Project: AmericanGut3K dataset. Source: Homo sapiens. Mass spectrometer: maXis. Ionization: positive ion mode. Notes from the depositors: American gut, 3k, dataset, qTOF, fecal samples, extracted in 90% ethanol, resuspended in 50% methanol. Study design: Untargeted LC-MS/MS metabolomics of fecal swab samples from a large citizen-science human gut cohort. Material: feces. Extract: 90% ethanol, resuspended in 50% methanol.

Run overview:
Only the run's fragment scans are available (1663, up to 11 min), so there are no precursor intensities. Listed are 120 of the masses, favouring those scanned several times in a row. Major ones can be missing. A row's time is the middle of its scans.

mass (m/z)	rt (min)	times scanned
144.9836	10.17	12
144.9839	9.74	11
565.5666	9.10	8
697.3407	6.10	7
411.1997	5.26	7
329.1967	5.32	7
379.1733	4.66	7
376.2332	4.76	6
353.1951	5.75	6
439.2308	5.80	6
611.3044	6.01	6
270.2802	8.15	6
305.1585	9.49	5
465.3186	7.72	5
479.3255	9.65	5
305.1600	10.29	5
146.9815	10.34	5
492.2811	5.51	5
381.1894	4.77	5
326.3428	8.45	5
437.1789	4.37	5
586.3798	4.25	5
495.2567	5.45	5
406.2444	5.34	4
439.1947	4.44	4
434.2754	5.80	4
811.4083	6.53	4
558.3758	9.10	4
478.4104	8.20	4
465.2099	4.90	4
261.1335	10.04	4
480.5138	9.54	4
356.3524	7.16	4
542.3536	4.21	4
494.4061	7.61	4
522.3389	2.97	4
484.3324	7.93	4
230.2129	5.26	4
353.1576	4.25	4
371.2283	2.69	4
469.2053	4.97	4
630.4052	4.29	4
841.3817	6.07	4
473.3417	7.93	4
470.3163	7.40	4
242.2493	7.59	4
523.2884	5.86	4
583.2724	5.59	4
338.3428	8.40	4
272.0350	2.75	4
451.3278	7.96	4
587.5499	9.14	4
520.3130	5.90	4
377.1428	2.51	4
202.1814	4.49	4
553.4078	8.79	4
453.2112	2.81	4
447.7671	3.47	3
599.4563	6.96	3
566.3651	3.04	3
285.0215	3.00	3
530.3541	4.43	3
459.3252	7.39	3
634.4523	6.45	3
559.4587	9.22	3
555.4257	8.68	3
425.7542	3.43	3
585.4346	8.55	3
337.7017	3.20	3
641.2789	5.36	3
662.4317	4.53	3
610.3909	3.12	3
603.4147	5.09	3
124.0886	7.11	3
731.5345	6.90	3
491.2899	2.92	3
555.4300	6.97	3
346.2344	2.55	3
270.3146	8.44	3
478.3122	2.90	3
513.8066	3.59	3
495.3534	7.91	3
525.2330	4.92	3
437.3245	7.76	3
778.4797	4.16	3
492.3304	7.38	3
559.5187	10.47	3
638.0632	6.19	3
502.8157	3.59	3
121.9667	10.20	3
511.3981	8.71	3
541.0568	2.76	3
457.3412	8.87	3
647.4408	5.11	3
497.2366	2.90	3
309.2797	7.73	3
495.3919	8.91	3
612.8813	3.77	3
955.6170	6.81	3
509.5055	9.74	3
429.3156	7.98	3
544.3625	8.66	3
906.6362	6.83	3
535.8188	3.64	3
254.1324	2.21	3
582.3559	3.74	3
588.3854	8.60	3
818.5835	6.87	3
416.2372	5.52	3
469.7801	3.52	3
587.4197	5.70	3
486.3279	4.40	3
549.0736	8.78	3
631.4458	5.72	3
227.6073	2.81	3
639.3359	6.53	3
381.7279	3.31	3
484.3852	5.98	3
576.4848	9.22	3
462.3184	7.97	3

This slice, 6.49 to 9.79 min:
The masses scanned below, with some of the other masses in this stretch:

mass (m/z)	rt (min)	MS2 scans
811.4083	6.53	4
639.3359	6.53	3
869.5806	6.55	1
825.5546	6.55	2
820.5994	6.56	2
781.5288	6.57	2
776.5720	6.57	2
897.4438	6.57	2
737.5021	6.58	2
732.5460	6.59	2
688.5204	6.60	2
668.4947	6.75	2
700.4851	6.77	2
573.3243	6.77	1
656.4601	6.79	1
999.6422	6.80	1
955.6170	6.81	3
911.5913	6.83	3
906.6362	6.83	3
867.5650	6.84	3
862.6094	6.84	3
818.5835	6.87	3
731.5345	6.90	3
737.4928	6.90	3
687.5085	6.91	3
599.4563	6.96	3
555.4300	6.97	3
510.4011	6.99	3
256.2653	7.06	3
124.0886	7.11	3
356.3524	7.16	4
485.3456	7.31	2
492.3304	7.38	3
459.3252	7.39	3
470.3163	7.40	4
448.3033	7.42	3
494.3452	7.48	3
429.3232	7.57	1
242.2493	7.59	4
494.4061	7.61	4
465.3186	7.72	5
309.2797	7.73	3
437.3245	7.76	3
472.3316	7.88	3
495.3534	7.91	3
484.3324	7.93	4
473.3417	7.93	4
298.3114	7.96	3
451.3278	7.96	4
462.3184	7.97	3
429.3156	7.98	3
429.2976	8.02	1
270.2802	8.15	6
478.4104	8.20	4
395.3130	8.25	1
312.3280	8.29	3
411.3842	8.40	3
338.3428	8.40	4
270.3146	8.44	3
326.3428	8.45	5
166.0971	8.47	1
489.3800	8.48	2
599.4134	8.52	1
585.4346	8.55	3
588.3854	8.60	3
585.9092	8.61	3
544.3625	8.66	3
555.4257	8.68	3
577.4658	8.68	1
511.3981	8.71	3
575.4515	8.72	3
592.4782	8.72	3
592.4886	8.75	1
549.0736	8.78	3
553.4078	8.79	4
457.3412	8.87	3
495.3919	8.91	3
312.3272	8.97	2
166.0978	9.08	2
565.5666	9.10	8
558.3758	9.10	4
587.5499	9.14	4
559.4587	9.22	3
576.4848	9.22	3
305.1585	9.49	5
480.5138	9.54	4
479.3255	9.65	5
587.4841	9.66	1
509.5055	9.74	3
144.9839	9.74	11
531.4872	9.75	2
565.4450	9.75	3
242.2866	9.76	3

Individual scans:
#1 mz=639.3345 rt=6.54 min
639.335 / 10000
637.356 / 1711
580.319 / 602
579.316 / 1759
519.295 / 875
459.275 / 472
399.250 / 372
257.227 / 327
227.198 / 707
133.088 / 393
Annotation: Ion formula probably C31H52NaO12+. This scan alone may not settle the call.
Peaks:
- 257.227 C19H29+
- 399.250 C23H36NaO4+
- 639.335 C31H52NaO12+ (precursor)

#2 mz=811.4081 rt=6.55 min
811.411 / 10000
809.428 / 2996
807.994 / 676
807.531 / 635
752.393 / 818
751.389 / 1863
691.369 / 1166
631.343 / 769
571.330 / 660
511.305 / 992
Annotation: Ion formula probably C39H64NaO16+. This scan alone may not settle the call.
Peaks:
- 511.305 C29H44NaO6+
- 571.330 C26H51O13+
- 631.343 C33H52NaO10+
- 811.411 C39H64NaO16+ (precursor)

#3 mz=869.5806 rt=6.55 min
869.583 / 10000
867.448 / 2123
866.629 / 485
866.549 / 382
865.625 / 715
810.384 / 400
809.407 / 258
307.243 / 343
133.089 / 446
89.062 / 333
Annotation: Ion formula probably C42H86NaO16+. This ion alone may not settle the call.

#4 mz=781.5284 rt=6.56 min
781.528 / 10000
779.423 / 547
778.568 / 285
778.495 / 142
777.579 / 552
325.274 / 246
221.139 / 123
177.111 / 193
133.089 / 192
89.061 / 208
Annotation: Ion formula probably C38H78NaO14+. This ion alone may not settle the call.

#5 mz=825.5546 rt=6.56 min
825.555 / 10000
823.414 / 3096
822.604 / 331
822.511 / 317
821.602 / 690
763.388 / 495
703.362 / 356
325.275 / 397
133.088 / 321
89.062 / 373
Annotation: Ion formula probably C40H82NaO15+. This ion alone may not settle the call.

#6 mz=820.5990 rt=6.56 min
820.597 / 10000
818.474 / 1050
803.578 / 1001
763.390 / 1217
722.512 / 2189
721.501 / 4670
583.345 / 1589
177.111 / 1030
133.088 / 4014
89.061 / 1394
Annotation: Ion formula probably C40H86NO15+. This scan alone may not settle the call.

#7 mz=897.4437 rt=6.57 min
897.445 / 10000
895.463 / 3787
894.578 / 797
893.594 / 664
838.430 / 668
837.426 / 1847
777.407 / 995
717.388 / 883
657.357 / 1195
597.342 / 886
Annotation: Ion formula probably C43H70NaO18+. This scan alone may not settle the call.
Peaks:
- 657.357 C35H54NaO10+
- 777.407 C41H61O14+
- 897.445 C43H70NaO18+ (precursor)

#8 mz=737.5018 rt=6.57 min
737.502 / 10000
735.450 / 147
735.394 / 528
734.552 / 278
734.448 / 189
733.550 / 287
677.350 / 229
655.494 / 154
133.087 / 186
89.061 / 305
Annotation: Ion formula probably C36H74NaO13+. This ion alone may not settle the call.

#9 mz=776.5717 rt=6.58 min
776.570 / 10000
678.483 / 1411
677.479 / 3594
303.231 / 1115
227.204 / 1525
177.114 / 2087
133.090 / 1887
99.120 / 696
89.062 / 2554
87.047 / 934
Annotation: Ion formula probably C38H82NO14+. This scan alone may not settle the call.

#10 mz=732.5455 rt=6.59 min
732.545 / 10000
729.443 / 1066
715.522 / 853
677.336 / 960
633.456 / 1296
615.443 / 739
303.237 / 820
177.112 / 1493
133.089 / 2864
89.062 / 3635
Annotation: Ion formula probably C36H78NO13+.

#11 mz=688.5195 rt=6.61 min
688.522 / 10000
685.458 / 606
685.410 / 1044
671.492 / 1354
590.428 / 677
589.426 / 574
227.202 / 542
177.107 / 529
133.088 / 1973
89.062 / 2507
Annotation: Ion formula probably C34H74NO12+.

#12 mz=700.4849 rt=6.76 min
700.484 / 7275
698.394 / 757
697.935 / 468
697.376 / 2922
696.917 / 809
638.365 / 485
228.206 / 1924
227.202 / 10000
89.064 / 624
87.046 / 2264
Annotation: Ion formula C34H70NO13+; adduct and structure open. This scan alone may not settle the call.

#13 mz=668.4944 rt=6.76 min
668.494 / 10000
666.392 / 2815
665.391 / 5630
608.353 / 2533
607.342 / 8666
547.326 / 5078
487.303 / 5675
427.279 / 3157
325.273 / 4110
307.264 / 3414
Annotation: Ion formula probably C34H70NO11+. The call may need more than this one scan.

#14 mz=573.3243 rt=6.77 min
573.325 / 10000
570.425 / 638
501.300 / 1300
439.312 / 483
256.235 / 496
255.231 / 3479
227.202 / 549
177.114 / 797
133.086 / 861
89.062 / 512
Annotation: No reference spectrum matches. Formula: undetermined.

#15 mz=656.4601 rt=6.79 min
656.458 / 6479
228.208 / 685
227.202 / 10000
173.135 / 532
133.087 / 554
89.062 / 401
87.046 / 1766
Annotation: Ion formula probably C32H66NO12+. This scan alone may not settle the call.

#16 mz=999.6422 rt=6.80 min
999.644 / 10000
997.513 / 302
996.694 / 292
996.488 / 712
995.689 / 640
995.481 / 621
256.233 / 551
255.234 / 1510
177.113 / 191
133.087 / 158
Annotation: Ion formula probably C48H96NaO19+. This ion alone may not settle the call.

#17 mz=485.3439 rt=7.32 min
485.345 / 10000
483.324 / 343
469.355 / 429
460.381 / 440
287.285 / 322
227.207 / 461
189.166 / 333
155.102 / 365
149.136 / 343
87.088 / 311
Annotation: Ion formula probably C27H49O7+. This scan alone may not settle the call.

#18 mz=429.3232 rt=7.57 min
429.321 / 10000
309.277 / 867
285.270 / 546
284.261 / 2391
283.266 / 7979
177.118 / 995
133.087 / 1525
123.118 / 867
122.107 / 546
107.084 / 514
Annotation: Ion formula probably C24H45O6+. This scan alone may not settle the call.

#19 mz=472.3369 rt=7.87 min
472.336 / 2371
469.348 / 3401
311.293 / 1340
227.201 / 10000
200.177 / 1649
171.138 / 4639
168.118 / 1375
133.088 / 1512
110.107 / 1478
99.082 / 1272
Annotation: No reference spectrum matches. Formula: undetermined. By mass alone: 171.138 C10H19O2+.

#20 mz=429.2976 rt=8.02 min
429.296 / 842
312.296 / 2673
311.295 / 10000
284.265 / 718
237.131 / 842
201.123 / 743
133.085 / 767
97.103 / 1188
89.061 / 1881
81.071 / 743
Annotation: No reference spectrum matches. Formula: undetermined. By mass alone: 81.071 C6H9+.

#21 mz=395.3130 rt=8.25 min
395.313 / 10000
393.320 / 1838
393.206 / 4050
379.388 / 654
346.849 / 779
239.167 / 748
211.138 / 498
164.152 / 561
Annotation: Ion formula probably C24H43O4+. This scan alone may not settle the call.

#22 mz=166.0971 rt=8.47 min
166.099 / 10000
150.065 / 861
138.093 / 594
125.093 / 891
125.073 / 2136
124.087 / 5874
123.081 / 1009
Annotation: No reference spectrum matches. Formula: undetermined. Neutral losses: C2H2O to 124.087. By mass alone: 123.081 C8H11O+.

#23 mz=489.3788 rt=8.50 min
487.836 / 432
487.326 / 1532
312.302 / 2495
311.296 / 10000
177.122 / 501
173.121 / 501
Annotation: Ion formula C27H53O7+; adduct and structure open. This scan alone may not settle the call.

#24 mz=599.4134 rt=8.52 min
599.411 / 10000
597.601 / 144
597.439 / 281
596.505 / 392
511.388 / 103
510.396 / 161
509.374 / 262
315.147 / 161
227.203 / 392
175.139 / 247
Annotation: Ion formula probably C33H59O9+. This scan alone may not settle the call.

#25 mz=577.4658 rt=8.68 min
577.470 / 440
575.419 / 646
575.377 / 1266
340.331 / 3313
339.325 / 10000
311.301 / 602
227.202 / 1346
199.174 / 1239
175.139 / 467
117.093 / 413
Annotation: Ion formula probably C32H65O8+. This scan alone may not settle the call.
Peaks:
- 339.325 C22H43O2+
- 577.470 C32H65O8+ (precursor)
Chance of each structure for C32H64O8 [M+H]+:
- CCCCCCCCCCCCCCCCCC(=O)OCCCCOCCOCCOCCOCCOCCO (10%)
- CCCCCCCCC=CCCCCCCCCOCCOCCOCCOCCOCCOCCOCCO (3%)
- none of these (87%)

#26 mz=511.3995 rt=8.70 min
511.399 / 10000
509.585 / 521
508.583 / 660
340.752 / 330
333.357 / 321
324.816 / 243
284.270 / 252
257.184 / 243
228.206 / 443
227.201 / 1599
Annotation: Ion formula probably C28H56NaO6+. This scan alone may not settle the call.

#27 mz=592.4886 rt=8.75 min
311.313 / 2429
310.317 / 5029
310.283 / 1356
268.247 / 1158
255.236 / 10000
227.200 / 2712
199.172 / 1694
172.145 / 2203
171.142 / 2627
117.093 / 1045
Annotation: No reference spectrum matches. Formula: undetermined.

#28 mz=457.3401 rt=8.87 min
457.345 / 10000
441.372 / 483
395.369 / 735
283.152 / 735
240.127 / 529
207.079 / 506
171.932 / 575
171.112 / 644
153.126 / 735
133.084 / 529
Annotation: Ion formula probably C28H45N2O3+. This scan alone may not settle the call.

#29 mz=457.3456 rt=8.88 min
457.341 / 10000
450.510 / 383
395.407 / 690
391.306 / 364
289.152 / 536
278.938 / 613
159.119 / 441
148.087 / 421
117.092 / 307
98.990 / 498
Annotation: Ion formula probably C28H45N2O3+. This scan alone may not settle the call.

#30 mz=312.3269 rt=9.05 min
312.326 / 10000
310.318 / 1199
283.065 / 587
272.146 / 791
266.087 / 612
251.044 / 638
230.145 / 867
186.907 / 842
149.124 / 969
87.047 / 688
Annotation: Ion formula probably C20H42NO+. This scan alone may not settle the call.

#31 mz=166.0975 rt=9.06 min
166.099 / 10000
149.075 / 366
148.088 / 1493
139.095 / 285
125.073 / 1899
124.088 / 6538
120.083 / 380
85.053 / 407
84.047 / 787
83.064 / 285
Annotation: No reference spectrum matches. Formula candidates: C8H12N3O+, score 0.29. Neutral losses: C2H2O to 124.088.

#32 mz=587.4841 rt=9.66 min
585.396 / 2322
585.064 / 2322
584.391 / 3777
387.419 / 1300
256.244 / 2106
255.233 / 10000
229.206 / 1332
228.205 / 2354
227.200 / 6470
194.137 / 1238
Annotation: Ion formula probably C34H67O7+. This scan alone may not settle the call.

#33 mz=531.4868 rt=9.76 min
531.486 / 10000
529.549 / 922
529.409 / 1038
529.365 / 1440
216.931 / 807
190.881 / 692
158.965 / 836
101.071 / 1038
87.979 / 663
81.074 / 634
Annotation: Ion formula probably C32H64N2NaO2+. This ion alone may not settle the call.

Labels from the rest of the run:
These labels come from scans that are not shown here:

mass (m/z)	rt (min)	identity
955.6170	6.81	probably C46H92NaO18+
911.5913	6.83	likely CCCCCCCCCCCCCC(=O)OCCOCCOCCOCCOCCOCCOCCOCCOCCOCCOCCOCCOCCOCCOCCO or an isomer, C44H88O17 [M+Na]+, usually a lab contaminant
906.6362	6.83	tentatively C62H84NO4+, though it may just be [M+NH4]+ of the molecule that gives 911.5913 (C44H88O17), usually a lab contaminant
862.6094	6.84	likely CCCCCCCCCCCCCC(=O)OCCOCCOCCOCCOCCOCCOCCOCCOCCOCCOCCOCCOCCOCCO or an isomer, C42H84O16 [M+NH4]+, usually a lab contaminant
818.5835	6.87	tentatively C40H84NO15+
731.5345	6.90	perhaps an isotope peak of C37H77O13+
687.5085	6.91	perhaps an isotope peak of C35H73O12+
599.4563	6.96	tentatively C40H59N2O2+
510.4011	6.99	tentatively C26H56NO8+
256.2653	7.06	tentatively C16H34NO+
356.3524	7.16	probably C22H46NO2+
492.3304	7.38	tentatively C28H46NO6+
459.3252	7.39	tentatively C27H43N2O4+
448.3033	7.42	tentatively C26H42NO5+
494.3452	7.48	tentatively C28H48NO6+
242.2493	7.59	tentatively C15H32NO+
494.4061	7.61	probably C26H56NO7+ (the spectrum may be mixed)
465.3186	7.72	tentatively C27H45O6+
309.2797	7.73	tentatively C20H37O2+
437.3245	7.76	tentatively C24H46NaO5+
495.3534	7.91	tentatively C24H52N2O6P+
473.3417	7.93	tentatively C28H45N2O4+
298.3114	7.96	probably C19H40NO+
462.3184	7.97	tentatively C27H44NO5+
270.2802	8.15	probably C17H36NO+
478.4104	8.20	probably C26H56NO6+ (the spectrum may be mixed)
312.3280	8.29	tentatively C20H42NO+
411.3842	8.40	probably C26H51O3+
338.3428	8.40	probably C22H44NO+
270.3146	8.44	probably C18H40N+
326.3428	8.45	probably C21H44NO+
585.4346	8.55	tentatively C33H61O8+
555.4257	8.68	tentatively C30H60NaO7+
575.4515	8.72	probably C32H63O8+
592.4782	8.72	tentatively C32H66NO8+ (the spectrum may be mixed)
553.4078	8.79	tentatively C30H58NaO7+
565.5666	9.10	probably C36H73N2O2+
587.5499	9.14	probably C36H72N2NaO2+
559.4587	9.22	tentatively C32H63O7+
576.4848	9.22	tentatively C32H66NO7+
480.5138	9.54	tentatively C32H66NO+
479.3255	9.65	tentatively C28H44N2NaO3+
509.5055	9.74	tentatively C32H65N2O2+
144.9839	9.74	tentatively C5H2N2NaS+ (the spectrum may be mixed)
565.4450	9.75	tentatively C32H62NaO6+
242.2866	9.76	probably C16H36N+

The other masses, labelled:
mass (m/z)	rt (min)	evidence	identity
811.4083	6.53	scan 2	tentatively C39H64NaO16+
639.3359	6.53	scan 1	tentatively C31H52NaO12+
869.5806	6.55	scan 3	tentatively C42H86NaO16+
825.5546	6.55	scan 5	tentatively C40H82NaO15+
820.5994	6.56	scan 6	tentatively C40H86NO15+, in a PEG-type series, so probably a contaminant
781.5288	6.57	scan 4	tentatively C38H78NaO14+
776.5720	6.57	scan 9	tentatively C38H82NO14+, in a PEG-type series, so probably a contaminant
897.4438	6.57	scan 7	tentatively C43H70NaO18+
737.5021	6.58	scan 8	tentatively C36H74NaO13+
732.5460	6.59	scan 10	tentatively C36H78NO13+, in a PEG-type series, so probably a contaminant
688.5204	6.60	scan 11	tentatively C34H74NO12+, in a PEG-type series, so probably a contaminant
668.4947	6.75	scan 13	tentatively C34H70NO11+
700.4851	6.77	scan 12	probably C34H70NO13+
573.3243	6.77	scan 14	unknown
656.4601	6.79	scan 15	tentatively C32H66NO12+
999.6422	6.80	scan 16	tentatively C48H96NaO19+
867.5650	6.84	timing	probably [M+Na]+ of the molecule that gives 862.6094 (C42H84O16), usually a lab contaminant
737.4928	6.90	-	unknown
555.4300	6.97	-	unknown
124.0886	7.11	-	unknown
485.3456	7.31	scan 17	tentatively C27H49O7+
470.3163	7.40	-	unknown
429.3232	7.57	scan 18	tentatively C24H45O6+
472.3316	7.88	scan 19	unknown
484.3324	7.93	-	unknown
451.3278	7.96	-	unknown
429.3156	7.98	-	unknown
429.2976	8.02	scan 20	unknown
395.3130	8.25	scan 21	tentatively C24H43O4+
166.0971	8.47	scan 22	unknown
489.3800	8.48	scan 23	probably C27H53O7+
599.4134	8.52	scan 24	tentatively C33H59O9+
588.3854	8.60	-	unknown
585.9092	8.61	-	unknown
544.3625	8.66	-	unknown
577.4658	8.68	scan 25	tentatively C32H65O8+
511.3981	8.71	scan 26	tentatively C28H56NaO6+
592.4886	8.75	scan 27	unknown
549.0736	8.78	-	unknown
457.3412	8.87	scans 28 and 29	tentatively C28H45N2O3+
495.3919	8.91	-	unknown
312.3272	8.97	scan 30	tentatively C20H42NO+
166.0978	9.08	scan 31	unknown
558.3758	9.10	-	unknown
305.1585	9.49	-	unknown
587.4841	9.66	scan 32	tentatively C34H67O7+
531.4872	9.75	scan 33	tentatively C32H64N2NaO2+

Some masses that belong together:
- At 6.84 min, 2 masses probably come from one molecule, likely CCCCCCCCCCCCCC(=O)OCCOCCOCCOCCOCCOCCOCCOCCOCCOCCOCCOCCOCCOCCO or an isomer (C42H84O16), usually a lab contaminant: 862.6094 [M+NH4]+ and 867.5650 [M+Na]+.